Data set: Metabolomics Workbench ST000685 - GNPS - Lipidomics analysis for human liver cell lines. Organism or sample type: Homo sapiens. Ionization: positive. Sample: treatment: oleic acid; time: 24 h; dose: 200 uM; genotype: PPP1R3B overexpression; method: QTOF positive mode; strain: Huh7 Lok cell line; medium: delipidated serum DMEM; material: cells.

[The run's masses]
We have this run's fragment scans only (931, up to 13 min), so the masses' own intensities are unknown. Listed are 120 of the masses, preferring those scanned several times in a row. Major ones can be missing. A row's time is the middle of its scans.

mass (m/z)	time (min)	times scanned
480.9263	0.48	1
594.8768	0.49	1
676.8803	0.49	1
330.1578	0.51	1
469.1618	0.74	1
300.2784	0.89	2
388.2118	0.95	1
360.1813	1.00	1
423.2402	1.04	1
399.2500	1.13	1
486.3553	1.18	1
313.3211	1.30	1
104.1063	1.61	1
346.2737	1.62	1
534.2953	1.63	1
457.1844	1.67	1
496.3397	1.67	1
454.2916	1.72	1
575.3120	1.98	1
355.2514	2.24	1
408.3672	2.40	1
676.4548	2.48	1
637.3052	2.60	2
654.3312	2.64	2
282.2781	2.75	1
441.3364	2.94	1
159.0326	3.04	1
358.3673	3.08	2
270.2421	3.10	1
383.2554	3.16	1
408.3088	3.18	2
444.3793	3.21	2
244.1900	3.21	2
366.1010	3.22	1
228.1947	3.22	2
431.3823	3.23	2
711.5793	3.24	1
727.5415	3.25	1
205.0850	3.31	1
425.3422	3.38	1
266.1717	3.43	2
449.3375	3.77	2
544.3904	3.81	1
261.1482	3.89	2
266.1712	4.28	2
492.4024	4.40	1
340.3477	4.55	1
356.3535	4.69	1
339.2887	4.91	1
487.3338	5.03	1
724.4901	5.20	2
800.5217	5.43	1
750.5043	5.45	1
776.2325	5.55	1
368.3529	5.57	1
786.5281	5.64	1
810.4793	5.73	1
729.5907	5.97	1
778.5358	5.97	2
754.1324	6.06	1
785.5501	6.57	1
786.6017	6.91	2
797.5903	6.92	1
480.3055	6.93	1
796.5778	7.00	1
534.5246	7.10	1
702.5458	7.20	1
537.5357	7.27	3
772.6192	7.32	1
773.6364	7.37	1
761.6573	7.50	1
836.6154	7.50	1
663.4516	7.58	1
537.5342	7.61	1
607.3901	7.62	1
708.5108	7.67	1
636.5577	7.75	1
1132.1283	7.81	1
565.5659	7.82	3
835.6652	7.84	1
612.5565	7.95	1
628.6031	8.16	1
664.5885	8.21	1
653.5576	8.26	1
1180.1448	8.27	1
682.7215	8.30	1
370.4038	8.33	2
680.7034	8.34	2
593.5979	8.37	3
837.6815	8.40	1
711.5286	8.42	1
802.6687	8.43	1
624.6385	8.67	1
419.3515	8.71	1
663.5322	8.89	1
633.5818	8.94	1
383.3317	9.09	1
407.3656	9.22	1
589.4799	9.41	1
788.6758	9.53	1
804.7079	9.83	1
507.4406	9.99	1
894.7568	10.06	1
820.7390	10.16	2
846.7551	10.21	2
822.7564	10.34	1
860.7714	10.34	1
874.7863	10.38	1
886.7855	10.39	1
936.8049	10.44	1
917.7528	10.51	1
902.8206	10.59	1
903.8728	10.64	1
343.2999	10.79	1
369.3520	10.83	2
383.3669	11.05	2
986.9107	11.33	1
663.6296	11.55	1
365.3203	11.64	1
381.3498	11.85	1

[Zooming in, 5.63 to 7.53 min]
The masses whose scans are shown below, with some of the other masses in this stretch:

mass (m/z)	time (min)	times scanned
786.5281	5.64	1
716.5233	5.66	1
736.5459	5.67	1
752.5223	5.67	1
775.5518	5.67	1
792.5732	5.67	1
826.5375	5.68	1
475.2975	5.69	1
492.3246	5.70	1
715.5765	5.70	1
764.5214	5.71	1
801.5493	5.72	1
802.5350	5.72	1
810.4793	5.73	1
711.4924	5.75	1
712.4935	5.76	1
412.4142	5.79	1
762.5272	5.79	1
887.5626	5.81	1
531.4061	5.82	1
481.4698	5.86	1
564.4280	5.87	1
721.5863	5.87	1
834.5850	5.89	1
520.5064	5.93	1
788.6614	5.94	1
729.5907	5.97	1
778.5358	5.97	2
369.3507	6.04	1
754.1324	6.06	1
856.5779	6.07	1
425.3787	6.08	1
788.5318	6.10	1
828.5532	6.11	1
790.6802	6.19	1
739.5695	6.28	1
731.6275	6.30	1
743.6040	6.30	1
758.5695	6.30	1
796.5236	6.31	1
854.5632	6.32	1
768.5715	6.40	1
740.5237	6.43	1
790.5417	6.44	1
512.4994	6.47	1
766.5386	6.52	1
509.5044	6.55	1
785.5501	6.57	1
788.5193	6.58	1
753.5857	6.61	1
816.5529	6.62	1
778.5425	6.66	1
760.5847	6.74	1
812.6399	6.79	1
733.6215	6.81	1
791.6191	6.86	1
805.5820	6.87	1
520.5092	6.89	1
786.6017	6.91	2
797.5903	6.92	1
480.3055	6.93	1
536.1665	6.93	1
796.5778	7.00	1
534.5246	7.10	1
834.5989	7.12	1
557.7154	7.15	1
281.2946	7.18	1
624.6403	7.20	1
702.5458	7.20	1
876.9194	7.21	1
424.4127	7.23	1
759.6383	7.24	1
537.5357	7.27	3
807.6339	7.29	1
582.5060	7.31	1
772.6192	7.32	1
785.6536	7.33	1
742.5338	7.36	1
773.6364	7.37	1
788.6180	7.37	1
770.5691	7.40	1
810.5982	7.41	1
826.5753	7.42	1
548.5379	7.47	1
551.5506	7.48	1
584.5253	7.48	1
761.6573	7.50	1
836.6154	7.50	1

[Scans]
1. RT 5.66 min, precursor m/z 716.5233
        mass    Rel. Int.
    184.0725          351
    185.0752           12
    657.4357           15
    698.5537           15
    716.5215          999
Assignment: The ion is C39H75NO8P+. Likely class: Glycerophospholipids.
Assigned peaks: 716.5215 = C39H75NO8P+ precursor | 184.0725 = C5H15NO4P+

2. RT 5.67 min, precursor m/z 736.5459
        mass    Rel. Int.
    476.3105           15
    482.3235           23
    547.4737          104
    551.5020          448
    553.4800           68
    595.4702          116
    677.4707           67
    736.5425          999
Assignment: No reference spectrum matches. Ranked ion formulas (unconfirmed): C39H79NO9P+, score 0.25. Losses from the precursor: C3H9N to 677.4707.

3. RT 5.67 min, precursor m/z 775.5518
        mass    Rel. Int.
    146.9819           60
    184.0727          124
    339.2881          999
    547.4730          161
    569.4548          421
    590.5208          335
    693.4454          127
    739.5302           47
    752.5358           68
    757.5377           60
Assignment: Best ion formula, uncertain: C42H80O10P+.
Assigned peaks: 757.5377 = C42H78O9P+ (H2O lost) | 569.4548 = C30H66O7P+ | 547.4730 = C35H63O4+ | 339.2881 = C21H39O3+

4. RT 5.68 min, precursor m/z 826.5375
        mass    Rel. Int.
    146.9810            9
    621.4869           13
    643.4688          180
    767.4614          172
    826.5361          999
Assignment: Ion C46H78NNaO8P+, likely [M+Na]+ of C46H78NO8P; structure open. Likely class: Glycerophospholipids.
Assigned peaks: 826.5361 = C46H78NNaO8P+ precursor | 767.4614 = C43H69NaO8P+ (C3H9N lost) | 146.9810 = C2H5NaO4P+

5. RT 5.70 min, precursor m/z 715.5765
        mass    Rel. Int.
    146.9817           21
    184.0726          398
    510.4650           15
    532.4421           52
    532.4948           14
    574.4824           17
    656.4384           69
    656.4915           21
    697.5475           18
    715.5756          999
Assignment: Probably SM 35:2;O2, C40H79N2O6P, as [M+H]+.
Assigned peaks: 715.5756 = C40H80N2O6P+ precursor | 184.0726 = C5H15NO4P+

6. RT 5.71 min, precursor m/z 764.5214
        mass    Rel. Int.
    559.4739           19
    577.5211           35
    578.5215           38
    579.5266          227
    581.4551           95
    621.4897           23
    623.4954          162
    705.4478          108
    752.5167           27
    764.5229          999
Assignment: Ion C41H76NNaO8P+, likely [M+Na]+ of C41H76NO8P; structure open. Likely class: Glycerophospholipids.
Assigned peaks: 764.5229 = C41H76NNaO8P+ precursor | 705.4478 = C38H67NaO8P+ (C3H9N lost)

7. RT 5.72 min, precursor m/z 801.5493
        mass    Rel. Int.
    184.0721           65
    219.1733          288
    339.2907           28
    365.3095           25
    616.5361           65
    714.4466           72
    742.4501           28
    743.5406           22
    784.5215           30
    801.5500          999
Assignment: Best ion formula, uncertain: C48H73N4O6+. A better scan would help confirm this.
Assigned peaks: 801.5500 = C48H73N4O6+ precursor | 784.5215 = C48H70N3O6+ (NH3 lost) | 714.4466 = C43H60N3O6+ (C5H13N lost) | 365.3095 = C17H41N4O4+ | 219.1733 = C15H23O+

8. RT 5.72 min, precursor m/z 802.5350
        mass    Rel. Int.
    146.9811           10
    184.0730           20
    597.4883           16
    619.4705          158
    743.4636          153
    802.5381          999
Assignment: Probably PC 36:5, C44H78NO8P, as [M+Na]+.
Assigned peaks: 802.5381 = C44H78NNaO8P+ precursor | 743.4636 = C41H69NaO8P+ (C3H9N lost) | 597.4883 = C39H65O4+ | 146.9811 = C2H5NaO4P+

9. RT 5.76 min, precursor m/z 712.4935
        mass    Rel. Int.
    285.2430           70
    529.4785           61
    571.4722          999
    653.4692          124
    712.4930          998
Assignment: Lipid: PE 34:4 (C39H70NO8P, [M+H]+).
Assigned peaks: 712.4930 = C39H71NO8P+ precursor | 571.4722 = C37H63O4+ (C2H8NO4P lost) | 529.4785 = C32H65O5+ (C7H6NO3P lost) | 285.2430 = C17H33O3+

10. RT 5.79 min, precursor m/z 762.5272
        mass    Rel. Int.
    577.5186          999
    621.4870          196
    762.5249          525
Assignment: Ion C40H77NO10P+, likely [M+H]+ of C40H76NO10P; structure open. Likely class: Glycerophospholipids.
Assigned peaks: 762.5249 = C40H77NO10P+ precursor | 577.5186 = C37H69O4+ (C3H8NO6P lost)

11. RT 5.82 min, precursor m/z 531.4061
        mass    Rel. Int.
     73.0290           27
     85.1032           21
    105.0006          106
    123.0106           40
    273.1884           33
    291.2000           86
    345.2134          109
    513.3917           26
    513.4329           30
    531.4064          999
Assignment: Ion C30H59O5S+, likely [M+H]+ of C30H58O5S; structure open. Likely class: Carboxylic acids and derivatives.
Chance of each structure for C30H58O5S [M+H]+: 0.14 CCCCCCCCCCCCOC(=O)CCSCCC(=O)OCCCCCCCCCCCCO (in silico) | 0.13 Didodecyl 3,3'-sulphinylbispropionate, CCCCCCCCCCCCOC(=O)CC[S+]([O-])CCC(=O)OCCCCCCCCCCCC | 0.08 CCCCCCCCCCCCOC(=O)CCSCCC(=O)OCCCCCCC(O)CCCCC | 0.65 other
Assigned peaks: 531.4064 = C30H59O5S+ precursor | 291.2000 = C15H31O3S+ | 273.1884 = C15H29O2S+ | 123.0106 = C3H7O3S+ | 105.0006 = C3H5O2S+ | 73.0290 = C3H5O2+

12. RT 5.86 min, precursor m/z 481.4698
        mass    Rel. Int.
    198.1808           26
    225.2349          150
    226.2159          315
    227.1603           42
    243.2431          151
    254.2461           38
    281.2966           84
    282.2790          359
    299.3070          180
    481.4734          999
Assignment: Ion C30H61N2O2+, likely [M+H]+ of C30H60N2O2; structure open.
Chance of each structure for C30H60N2O2 [M+H]+: 0.18 CCCCCCCCCCCCCCCC(=O)NCCNC(=O)CCCCCCCCCCC (in silico) | 0.82 other
Assigned peaks: 481.4734 = C30H61N2O2+ precursor | 299.3070 = C18H39N2O+ (C12H22O lost) | 282.2790 = C18H36NO+ (C12H25NO lost) | 254.2461 = C16H32NO+ | 243.2431 = C14H31N2O+ | 226.2159 = C14H28NO+

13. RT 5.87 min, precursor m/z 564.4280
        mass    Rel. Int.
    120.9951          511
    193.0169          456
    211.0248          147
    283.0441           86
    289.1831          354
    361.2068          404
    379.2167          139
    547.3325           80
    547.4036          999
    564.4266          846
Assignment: Ion C30H62NO6S+, likely [M+NH4]+ of C30H58O6S; structure open. Likely class: Carboxylic acids and derivatives.
Chance of each structure for C30H58O6S [M+NH4]+: 0.50 Propanoic acid, 3,3'-sulfonylbis-, didodecyl ester, CCCCCCCCCCCCOC(=O)CCS(=O)(=O)CCC(=O)OCCCCCCCCCCCC | 0.04 CC(C)CCCCCCCCCOC(=O)CCS(=O)(=O)CCC(=O)OCCCCCCCCCC(C)C (in silico) | 0.46 other
Assigned peaks: 564.4266 = C30H62NO6S+ precursor | 547.4036 = C30H59O6S+ (NH3 lost) | 289.1831 = C15H29O3S+ | 193.0169 = C6H9O5S+ | 120.9951 = C3H5O3S+

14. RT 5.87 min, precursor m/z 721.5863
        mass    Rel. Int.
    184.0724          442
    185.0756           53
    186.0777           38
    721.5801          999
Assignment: Ion C39H82N2O7P+, likely [M+H]+ of C39H81N2O7P; structure open.
Assigned peaks: 721.5801 = C39H82N2O7P+ precursor | 184.0724 = C5H15NO4P+

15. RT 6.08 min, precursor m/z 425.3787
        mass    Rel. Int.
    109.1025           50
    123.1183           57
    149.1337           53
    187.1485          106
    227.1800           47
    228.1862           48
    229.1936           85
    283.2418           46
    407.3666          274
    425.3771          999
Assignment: The ion is C30H49O+.
Assigned peaks: 425.3771 = C30H49O+ precursor | 407.3666 = C30H47+ (H2O lost) | 283.2418 = C21H31+ (C9H18O lost) | 229.1936 = C17H25+ (C13H24O lost) | 228.1862 = C17H24+• | 227.1800 = C17H23+ (C13H26O lost) | 187.1485 = C14H19+

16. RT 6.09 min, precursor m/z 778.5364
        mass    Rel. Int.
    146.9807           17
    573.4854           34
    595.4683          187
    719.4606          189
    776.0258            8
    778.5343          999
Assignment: Best ion formula, uncertain: C42H78NNaO8P+.
Assigned peaks: 778.5343 = C42H78NNaO8P+ precursor | 719.4606 = C39H69NaO8P+ (C3H9N lost) | 146.9807 = C2H5NaO4P+

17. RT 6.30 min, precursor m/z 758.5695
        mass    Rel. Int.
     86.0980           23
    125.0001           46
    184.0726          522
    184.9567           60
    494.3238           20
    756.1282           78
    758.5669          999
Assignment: Lipid: PC 34:2 (C42H80NO8P, [M+H]+).
Assigned peaks: 758.5669 = C42H81NO8P+ precursor | 184.0726 = C5H15NO4P+ | 125.0001 = C2H6O4P+

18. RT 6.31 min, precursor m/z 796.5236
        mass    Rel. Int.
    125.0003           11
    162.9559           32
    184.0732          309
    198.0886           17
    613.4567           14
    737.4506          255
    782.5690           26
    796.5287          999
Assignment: Comes out with scan 17, and the two masses fit one molecule, C42H80NO8P, as [M+H]+ there and [M+K]+ here. A weak lead: PC 34:2, C42H80NO8P, [M+K]+. Another ion of the same compound would help confirm this.
Assigned peaks: 796.5287 = C42H80KNO8P+ precursor | 737.4506 = C39H71KO8P+ (C3H9N lost) | 162.9559 = C2H5KO4P+

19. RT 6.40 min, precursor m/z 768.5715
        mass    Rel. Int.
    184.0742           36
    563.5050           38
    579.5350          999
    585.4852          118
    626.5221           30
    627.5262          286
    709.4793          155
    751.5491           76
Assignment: Ion C40H83NO10P+, likely [M+NH4]+ of C40H79O10P; structure open. Likely class: Glycerophospholipids.
Assigned peaks: 751.5491 = C40H80O10P+ (NH3 lost) | 585.4852 = C38H65O4+ | 579.5350 = C37H71O4+

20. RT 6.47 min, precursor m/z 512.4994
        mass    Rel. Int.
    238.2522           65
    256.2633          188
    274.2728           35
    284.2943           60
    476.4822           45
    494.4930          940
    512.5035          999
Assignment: [M+H]+ of Cer 32:0;O2, C32H65NO3.
Assigned peaks: 512.5035 = C32H66NO3+ precursor | 494.4930 = C32H64NO2+ (H2O lost) | 476.4822 = C32H62NO+ (2 H2O lost) | 284.2943 = C18H38NO+ | 256.2633 = C16H34NO+ | 238.2522 = C16H32N+

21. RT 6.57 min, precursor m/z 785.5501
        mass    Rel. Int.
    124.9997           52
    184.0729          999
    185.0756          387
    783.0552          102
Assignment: Best ion formula, uncertain: C42H78N2O9P+.
Assigned peaks: 184.0729 = C5H15NO4P+ | 124.9997 = C2H6O4P+

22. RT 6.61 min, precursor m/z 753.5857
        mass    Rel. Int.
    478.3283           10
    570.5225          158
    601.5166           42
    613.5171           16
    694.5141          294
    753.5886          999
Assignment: [M+Na]+ of SM 36:1;O2, C41H83N2O6P.
Assigned peaks: 753.5886 = C41H83N2NaO6P+ precursor | 694.5141 = C38H74NNaO6P+ (C3H9N lost)

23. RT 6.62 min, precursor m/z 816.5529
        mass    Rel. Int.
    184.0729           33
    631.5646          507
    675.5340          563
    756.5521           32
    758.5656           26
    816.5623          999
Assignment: Precursor ion composition C47H79NO8P+; no structure assigned.
Assigned peaks: 675.5340 = C45H71O4+ (C2H8NO4P lost) | 631.5646 = C41H75O4+ (C6H4NO4P lost) | 184.0729 = C5H15NO4P+

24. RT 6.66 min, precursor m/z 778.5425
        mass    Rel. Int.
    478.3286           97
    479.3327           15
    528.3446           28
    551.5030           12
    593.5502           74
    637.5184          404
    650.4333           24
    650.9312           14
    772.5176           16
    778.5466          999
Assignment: Level 3: PE 39:6 | C44H76NO8P | [M+H]+.
Assigned peaks: 637.5184 = C42H69O4+ (C2H8NO4P lost) | 593.5502 = C38H73O4+ (C6H4NO4P lost) | 528.3446 = C28H51NO6P+ | 478.3286 = C24H49NO6P+

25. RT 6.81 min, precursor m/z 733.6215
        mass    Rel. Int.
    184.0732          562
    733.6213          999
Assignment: [M+H]+ of SM 36:0;O2, C41H85N2O6P.
Assigned peaks: 733.6213 = C41H86N2O6P+ precursor | 184.0732 = C5H15NO4P+

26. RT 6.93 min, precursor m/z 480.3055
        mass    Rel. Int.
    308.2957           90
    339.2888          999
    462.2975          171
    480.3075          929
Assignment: C23H46NO7P, seen as [M+H]+: LPE 18:1. Belongs to lysophosphatidylethanolamine.
Assigned peaks: 480.3075 = C23H47NO7P+ precursor | 462.2975 = C23H45NO6P+ (H2O lost) | 339.2888 = C21H39O3+ (C2H8NO4P lost) | 308.2957 = C20H38NO+ (C3H9O6P lost)

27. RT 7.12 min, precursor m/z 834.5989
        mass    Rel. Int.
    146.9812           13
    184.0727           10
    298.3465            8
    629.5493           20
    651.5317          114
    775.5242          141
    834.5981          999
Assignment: Best ion formula, uncertain: C46H86NNaO8P+. Likely class: Glycerophospholipids.
Assigned peaks: 834.5981 = C46H86NNaO8P+ precursor | 775.5242 = C43H77NaO8P+ (C3H9N lost) | 298.3465 = C20H44N+ | 146.9812 = C2H5NaO4P+

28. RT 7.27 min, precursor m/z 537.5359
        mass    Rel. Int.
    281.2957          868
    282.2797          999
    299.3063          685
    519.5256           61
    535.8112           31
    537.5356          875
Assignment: [M+H]+ of C34H68N2O2; a weak lead is N-[2-(hexadecanoylamino)ethyl]hexadecanamide, CCCCCCCCCCCCCCCC(=O)NCCNC(=O)CCCCCCCCCCCCCCC or something close to it. Likely class: Fatty Acyls.
Assigned peaks: 537.5356 = C34H69N2O2+ precursor | 519.5256 = C34H67N2O+ (H2O lost) | 299.3063 = C18H39N2O+ | 282.2797 = C18H36NO+ | 281.2957 = C18H37N2+

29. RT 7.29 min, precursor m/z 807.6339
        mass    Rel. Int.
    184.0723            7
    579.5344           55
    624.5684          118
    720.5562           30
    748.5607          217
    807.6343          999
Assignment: [M+Na]+ of SM 40:2;O2, C45H89N2O6P.
Assigned peaks: 807.6343 = C45H89N2NaO6P+ precursor | 748.5607 = C42H80NNaO6P+ (C3H9N lost)

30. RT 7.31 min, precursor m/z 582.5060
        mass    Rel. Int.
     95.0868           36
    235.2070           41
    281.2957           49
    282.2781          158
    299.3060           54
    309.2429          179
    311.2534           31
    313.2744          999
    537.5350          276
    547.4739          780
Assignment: Best ion formula, uncertain: C35H68NO5+.
Assigned peaks: 547.4739 = C35H63O4+ (H2O + NH3 lost) | 313.2744 = C19H37O3+ | 309.2429 = C19H33O3+ | 282.2781 = C18H36NO+

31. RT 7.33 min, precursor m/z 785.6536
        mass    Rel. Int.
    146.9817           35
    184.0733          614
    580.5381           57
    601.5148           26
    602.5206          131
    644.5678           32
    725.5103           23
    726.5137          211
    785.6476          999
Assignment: Appears at about the same time as scan 29, and the two masses fit one molecule, C45H89N2O6P, as [M+Na]+ there and [M+H]+ here. [M+H]+ of SM 40:2;O2, C45H89N2O6P.
Assigned peaks: 785.6476 = C45H90N2O6P+ precursor | 184.0733 = C5H15NO4P+

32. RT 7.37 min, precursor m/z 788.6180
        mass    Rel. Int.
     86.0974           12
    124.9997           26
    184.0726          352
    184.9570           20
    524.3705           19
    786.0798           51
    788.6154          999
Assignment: PC 36:1, C44H86NO8P, [M+H]+; phosphatidylcholine by its class-specific fragments.
Assigned peaks: 788.6154 = C44H87NO8P+ precursor | 524.3705 = C26H55NO7P+ | 184.0726 = C5H15NO4P+ | 124.9997 = C2H6O4P+

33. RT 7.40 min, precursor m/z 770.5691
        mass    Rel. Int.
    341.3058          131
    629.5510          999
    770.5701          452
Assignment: The ion is C43H81NO8P+. Likely class: Glycerophospholipids.
Assigned peaks: 770.5701 = C43H81NO8P+ precursor | 629.5510 = C41H73O4+ (C2H8NO4P lost) | 341.3058 = C21H41O3+

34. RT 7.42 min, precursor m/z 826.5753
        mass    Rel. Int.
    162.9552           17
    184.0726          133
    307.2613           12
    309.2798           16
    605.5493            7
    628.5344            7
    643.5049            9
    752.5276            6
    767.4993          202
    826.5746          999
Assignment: Elutes with scan 32, and the two masses fit one molecule, C44H86NO8P, as [M+H]+ there and [M+K]+ here. Without that clue: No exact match. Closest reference: PC 36:1 ([M+Na]+ 810.5983), shifted by +15.9772 (+S -O). That gives C44H86NO7PS ([M+Na]+). The formula is firmer than the structure.
Assigned peaks: 826.5746 = C44H86NNaO7PS+ precursor | 767.4993 = C41H77NaO7PS+ (C3H9N lost) | 628.5344 = C37H74NO4S+ (C7H12NaO3P lost)

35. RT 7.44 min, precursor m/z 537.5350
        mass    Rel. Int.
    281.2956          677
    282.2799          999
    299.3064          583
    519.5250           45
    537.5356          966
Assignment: Likely N-[2-(hexadecanoylamino)ethyl]hexadecanamide, CCCCCCCCCCCCCCCC(=O)NCCNC(=O)CCCCCCCCCCCCCCC or a close isomer (C34H68N2O2, [M+H]+). Likely class: Fatty Acyls.
Assigned peaks: 537.5356 = C34H69N2O2+ precursor | 519.5250 = C34H67N2O+ (H2O lost) | 299.3064 = C18H39N2O+ | 282.2799 = C18H36NO+ | 281.2956 = C18H37N2+

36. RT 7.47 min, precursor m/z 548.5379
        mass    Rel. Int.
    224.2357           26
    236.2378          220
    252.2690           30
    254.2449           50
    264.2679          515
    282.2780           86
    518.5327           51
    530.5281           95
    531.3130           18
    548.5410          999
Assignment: Lipid: Cer 36:1;O2 (C36H71NO3, [M+H-H2O]+).
Assigned peaks: 548.5410 = C36H70NO2+ precursor | 530.5281 = C36H68NO+ (H2O lost) | 282.2780 = C18H36NO+ | 264.2679 = C18H34N+ | 252.2690 = C17H34N+ | 236.2378 = C16H30N+ | 224.2357 = C15H30N+

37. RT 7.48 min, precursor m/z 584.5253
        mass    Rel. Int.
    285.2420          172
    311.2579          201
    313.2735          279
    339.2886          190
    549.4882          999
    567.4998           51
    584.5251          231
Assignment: DG 32:1, C35H66O5, [M+NH4]+; diacylglycerol by its class-specific fragments.
Assigned peaks: 584.5251 = C35H70NO5+ precursor | 567.4998 = C35H67O5+ (NH3 lost) | 549.4882 = C35H65O4+ (H2O + NH3 lost) | 339.2886 = C21H39O3+ | 313.2735 = C19H37O3+ | 311.2579 = C19H35O3+ | 285.2420 = C17H33O3+

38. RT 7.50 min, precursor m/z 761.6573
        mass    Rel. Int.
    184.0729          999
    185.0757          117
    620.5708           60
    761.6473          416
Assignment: Fragments are those of a sphingomyelin. Mass fits SM 38:0;O2, C43H89N2O6P, as [M+H]+.
Assigned peaks: 761.6473 = C43H90N2O6P+ precursor | 620.5708 = C36H79NO4P+ (C7H11NO2 lost) | 184.0729 = C5H15NO4P+

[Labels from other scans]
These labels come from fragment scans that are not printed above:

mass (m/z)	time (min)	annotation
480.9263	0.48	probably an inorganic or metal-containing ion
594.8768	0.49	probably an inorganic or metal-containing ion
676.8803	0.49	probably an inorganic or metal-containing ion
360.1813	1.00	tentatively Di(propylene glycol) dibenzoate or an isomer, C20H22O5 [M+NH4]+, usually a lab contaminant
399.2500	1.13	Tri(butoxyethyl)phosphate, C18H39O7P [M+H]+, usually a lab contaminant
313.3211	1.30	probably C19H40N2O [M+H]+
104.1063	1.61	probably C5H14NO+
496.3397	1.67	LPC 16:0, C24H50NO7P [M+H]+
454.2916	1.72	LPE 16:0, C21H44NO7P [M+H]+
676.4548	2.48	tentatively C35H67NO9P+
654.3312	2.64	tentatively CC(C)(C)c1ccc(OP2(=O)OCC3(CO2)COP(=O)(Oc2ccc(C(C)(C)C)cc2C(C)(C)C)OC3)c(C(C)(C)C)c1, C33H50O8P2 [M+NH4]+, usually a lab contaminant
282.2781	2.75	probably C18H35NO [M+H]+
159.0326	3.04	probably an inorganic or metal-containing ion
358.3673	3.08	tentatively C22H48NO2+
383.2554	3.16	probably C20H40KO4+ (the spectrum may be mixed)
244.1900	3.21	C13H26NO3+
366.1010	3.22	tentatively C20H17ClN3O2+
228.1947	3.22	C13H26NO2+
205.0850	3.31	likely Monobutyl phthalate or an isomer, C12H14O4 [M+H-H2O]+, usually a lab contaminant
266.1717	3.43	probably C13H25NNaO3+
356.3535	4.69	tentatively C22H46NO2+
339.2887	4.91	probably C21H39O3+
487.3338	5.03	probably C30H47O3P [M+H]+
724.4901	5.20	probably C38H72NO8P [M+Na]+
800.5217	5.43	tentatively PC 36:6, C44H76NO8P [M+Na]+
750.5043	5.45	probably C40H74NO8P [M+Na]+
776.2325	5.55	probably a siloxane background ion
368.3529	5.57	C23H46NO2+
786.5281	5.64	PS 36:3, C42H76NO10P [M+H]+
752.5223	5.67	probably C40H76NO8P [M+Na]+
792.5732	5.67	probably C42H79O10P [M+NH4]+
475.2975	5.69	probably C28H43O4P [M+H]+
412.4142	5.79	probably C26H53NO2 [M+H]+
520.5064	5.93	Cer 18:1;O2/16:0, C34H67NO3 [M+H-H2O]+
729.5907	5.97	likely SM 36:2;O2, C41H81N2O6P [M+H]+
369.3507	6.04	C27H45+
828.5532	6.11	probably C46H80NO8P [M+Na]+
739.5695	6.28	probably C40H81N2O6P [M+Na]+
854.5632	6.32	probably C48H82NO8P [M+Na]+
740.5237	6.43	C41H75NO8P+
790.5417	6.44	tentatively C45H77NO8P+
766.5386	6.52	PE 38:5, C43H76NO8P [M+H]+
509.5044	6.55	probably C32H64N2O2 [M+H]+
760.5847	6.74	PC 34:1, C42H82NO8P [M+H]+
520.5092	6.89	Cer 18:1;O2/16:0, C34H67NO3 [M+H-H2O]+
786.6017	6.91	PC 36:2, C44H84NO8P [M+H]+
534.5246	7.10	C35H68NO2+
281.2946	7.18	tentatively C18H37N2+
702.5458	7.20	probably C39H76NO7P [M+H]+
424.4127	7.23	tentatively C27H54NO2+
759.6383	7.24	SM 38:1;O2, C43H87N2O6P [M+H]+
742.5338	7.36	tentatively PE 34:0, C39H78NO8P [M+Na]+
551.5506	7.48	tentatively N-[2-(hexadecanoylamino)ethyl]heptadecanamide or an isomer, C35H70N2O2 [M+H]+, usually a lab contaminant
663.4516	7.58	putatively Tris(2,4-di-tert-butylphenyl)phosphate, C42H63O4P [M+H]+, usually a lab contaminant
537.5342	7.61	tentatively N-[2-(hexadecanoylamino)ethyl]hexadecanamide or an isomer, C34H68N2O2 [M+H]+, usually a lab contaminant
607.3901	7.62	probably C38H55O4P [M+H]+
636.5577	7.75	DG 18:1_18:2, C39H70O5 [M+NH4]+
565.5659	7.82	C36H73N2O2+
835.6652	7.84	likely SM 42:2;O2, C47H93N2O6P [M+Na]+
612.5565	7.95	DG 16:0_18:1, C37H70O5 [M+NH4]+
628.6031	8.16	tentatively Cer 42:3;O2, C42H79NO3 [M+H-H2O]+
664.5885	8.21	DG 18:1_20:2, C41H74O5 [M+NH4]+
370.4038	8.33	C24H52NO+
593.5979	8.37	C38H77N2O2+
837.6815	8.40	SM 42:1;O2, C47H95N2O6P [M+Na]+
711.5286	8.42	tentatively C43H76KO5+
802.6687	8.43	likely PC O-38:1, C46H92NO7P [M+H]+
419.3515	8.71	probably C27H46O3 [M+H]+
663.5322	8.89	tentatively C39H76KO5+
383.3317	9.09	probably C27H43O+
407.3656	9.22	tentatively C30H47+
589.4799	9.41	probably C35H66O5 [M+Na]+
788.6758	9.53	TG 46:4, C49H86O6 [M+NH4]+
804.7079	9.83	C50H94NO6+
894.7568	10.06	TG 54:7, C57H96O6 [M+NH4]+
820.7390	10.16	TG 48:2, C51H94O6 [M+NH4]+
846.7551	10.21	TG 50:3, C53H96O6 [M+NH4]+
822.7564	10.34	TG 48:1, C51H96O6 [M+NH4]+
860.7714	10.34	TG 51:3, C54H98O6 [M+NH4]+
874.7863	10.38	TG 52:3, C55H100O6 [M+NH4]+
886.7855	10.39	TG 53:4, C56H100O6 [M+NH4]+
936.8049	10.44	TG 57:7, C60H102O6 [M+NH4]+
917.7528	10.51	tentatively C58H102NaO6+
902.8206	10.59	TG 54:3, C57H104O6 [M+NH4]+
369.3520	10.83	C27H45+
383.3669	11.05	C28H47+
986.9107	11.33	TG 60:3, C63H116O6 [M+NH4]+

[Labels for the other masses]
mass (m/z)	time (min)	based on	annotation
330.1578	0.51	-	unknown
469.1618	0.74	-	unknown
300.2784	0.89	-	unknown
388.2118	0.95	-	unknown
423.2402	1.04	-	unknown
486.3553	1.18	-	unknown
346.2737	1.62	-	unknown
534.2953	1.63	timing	probably [M+K]+ of the molecule that gives 496.3397 (LPC 16:0)
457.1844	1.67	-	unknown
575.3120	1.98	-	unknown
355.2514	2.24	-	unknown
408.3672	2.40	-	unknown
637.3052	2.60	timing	probably [M+H]+ of the molecule that gives 654.3312 (C33H50O8P2), usually a lab contaminant
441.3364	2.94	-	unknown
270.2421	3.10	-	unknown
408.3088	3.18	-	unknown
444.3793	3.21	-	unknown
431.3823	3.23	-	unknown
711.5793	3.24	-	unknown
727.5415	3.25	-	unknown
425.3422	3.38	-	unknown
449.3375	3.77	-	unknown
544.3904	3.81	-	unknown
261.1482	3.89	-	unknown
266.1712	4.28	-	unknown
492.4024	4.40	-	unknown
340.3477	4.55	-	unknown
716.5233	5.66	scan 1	C39H75NO8P+
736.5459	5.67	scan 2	unknown
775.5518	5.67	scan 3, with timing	probably [M+H]+ of the molecule that gives 792.5732 (C42H79O10P)
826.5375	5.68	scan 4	probably C46H78NO8P [M+Na]+
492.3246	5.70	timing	probably [M+NH4]+ of the molecule that gives 475.2975 (C28H43O4P)
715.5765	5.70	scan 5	likely SM 35:2;O2, C40H79N2O6P [M+H]+
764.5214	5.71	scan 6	probably C41H76NO8P [M+Na]+
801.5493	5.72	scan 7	tentatively C48H73N4O6+
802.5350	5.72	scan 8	likely PC 36:5, C44H78NO8P [M+Na]+
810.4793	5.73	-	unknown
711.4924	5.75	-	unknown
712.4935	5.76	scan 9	PE 34:4, C39H70NO8P [M+H]+
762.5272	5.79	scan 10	probably C40H76NO10P [M+H]+
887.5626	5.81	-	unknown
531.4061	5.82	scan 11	probably C30H58O5S [M+H]+
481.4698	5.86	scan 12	probably C30H60N2O2 [M+H]+
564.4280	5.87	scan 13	probably C30H58O6S [M+NH4]+
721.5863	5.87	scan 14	probably C39H81N2O7P [M+H]+
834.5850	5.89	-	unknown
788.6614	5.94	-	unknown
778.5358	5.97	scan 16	tentatively C42H78NNaO8P+
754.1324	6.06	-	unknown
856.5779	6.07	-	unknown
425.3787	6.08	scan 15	C30H49O+
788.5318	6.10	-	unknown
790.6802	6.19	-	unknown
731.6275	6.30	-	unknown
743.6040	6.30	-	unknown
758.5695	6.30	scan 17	PC 34:2, C42H80NO8P [M+H]+
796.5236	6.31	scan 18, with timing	probably [M+K]+ of the molecule that gives 758.5695 (PC 34:2)
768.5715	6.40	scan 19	probably C40H79O10P [M+NH4]+
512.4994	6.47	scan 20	Cer 32:0;O2, C32H65NO3 [M+H]+
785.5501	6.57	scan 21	tentatively C42H78N2O9P+
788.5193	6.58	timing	probably [M+Na]+ of the molecule that gives 766.5386 (PE 38:5)
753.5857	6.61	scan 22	SM 36:1;O2, C41H83N2O6P [M+Na]+
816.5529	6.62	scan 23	C47H79NO8P+
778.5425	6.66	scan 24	PE 39:6, C44H76NO8P [M+H]+
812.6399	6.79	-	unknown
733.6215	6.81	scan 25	SM 36:0;O2, C41H85N2O6P [M+H]+
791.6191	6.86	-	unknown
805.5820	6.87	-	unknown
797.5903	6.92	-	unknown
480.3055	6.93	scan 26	putatively LPE 18:1, C23H46NO7P [M+H]+
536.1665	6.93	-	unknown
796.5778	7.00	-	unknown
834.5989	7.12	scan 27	tentatively C46H86NNaO8P+
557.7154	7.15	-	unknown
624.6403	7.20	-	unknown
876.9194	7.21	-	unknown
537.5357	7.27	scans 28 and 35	likely N-[2-(hexadecanoylamino)ethyl]hexadecanamide or an isomer, C34H68N2O2 [M+H]+, usually a lab contaminant
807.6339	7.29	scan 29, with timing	probably [M+Na]+ of the molecule that gives 785.6536 (SM 40:2;O2)
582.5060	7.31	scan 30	tentatively C35H68NO5+
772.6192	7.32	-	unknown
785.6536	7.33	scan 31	SM 40:2;O2, C45H89N2O6P [M+H]+
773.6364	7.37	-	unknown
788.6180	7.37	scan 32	PC 36:1, C44H86NO8P [M+H]+
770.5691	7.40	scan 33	C43H81NO8P+
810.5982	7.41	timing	probably [M+Na]+ of the molecule that gives 788.6180 (PC 36:1)
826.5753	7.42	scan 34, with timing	probably C44H86NO7PS [M+Na]+, though it may just be [M+K]+ of the molecule that gives 788.6180 (PC 36:1)
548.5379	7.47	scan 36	Cer 36:1;O2, C36H71NO3 [M+H-H2O]+
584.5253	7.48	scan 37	DG 32:1, C35H66O5 [M+NH4]+
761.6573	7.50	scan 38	SM 38:0;O2, C43H89N2O6P [M+H]+
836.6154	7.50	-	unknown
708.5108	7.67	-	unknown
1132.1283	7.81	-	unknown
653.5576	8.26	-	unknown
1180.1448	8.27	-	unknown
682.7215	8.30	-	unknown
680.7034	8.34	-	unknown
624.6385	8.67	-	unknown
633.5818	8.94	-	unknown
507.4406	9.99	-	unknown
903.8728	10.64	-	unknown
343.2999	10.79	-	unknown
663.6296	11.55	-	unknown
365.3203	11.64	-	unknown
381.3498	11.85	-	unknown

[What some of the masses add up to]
- At 1.67 min, 2 masses probably come from one molecule, LPC 16:0 (C24H50NO7P): 496.3397 [M+H]+ and 534.2953 [M+K]+.
- At 2.64 min, 2 masses probably come from one molecule, tentatively CC(C)(C)c1ccc(OP2(=O)OCC3(CO2)COP(=O)(Oc2ccc(C(C)(C)C)cc2C(C)(C)C)OC3)c(C(C)(C)C)c1 (C33H50O8P2), usually a lab contaminant: 654.3312 [M+NH4]+ and 637.3052 [M+H]+.
- At 5.67 min, 2 masses probably come from one molecule, C42H79O10P: 792.5732 [M+NH4]+ and 775.5518 [M+H]+.
- At 5.69 min, 2 masses probably come from one molecule, C28H43O4P: 475.2975 [M+H]+ and 492.3246 [M+NH4]+.
- At 6.30 min, 2 masses probably come from one molecule, PC 34:2 (C42H80NO8P): 758.5695 [M+H]+ and 796.5236 [M+K]+.
- At 6.52 min, 2 masses probably come from one molecule, PE 38:5 (C43H76NO8P): 766.5386 [M+H]+ and 788.5193 [M+Na]+.
- At 7.33 min, 2 masses probably come from one molecule, SM 40:2;O2 (C45H89N2O6P): 785.6536 [M+H]+ and 807.6339 [M+Na]+.
- At 7.37 min, 2 masses probably come from one molecule, PC 36:1 (C44H86NO8P): 788.6180 [M+H]+ and 810.5982 [M+Na]+.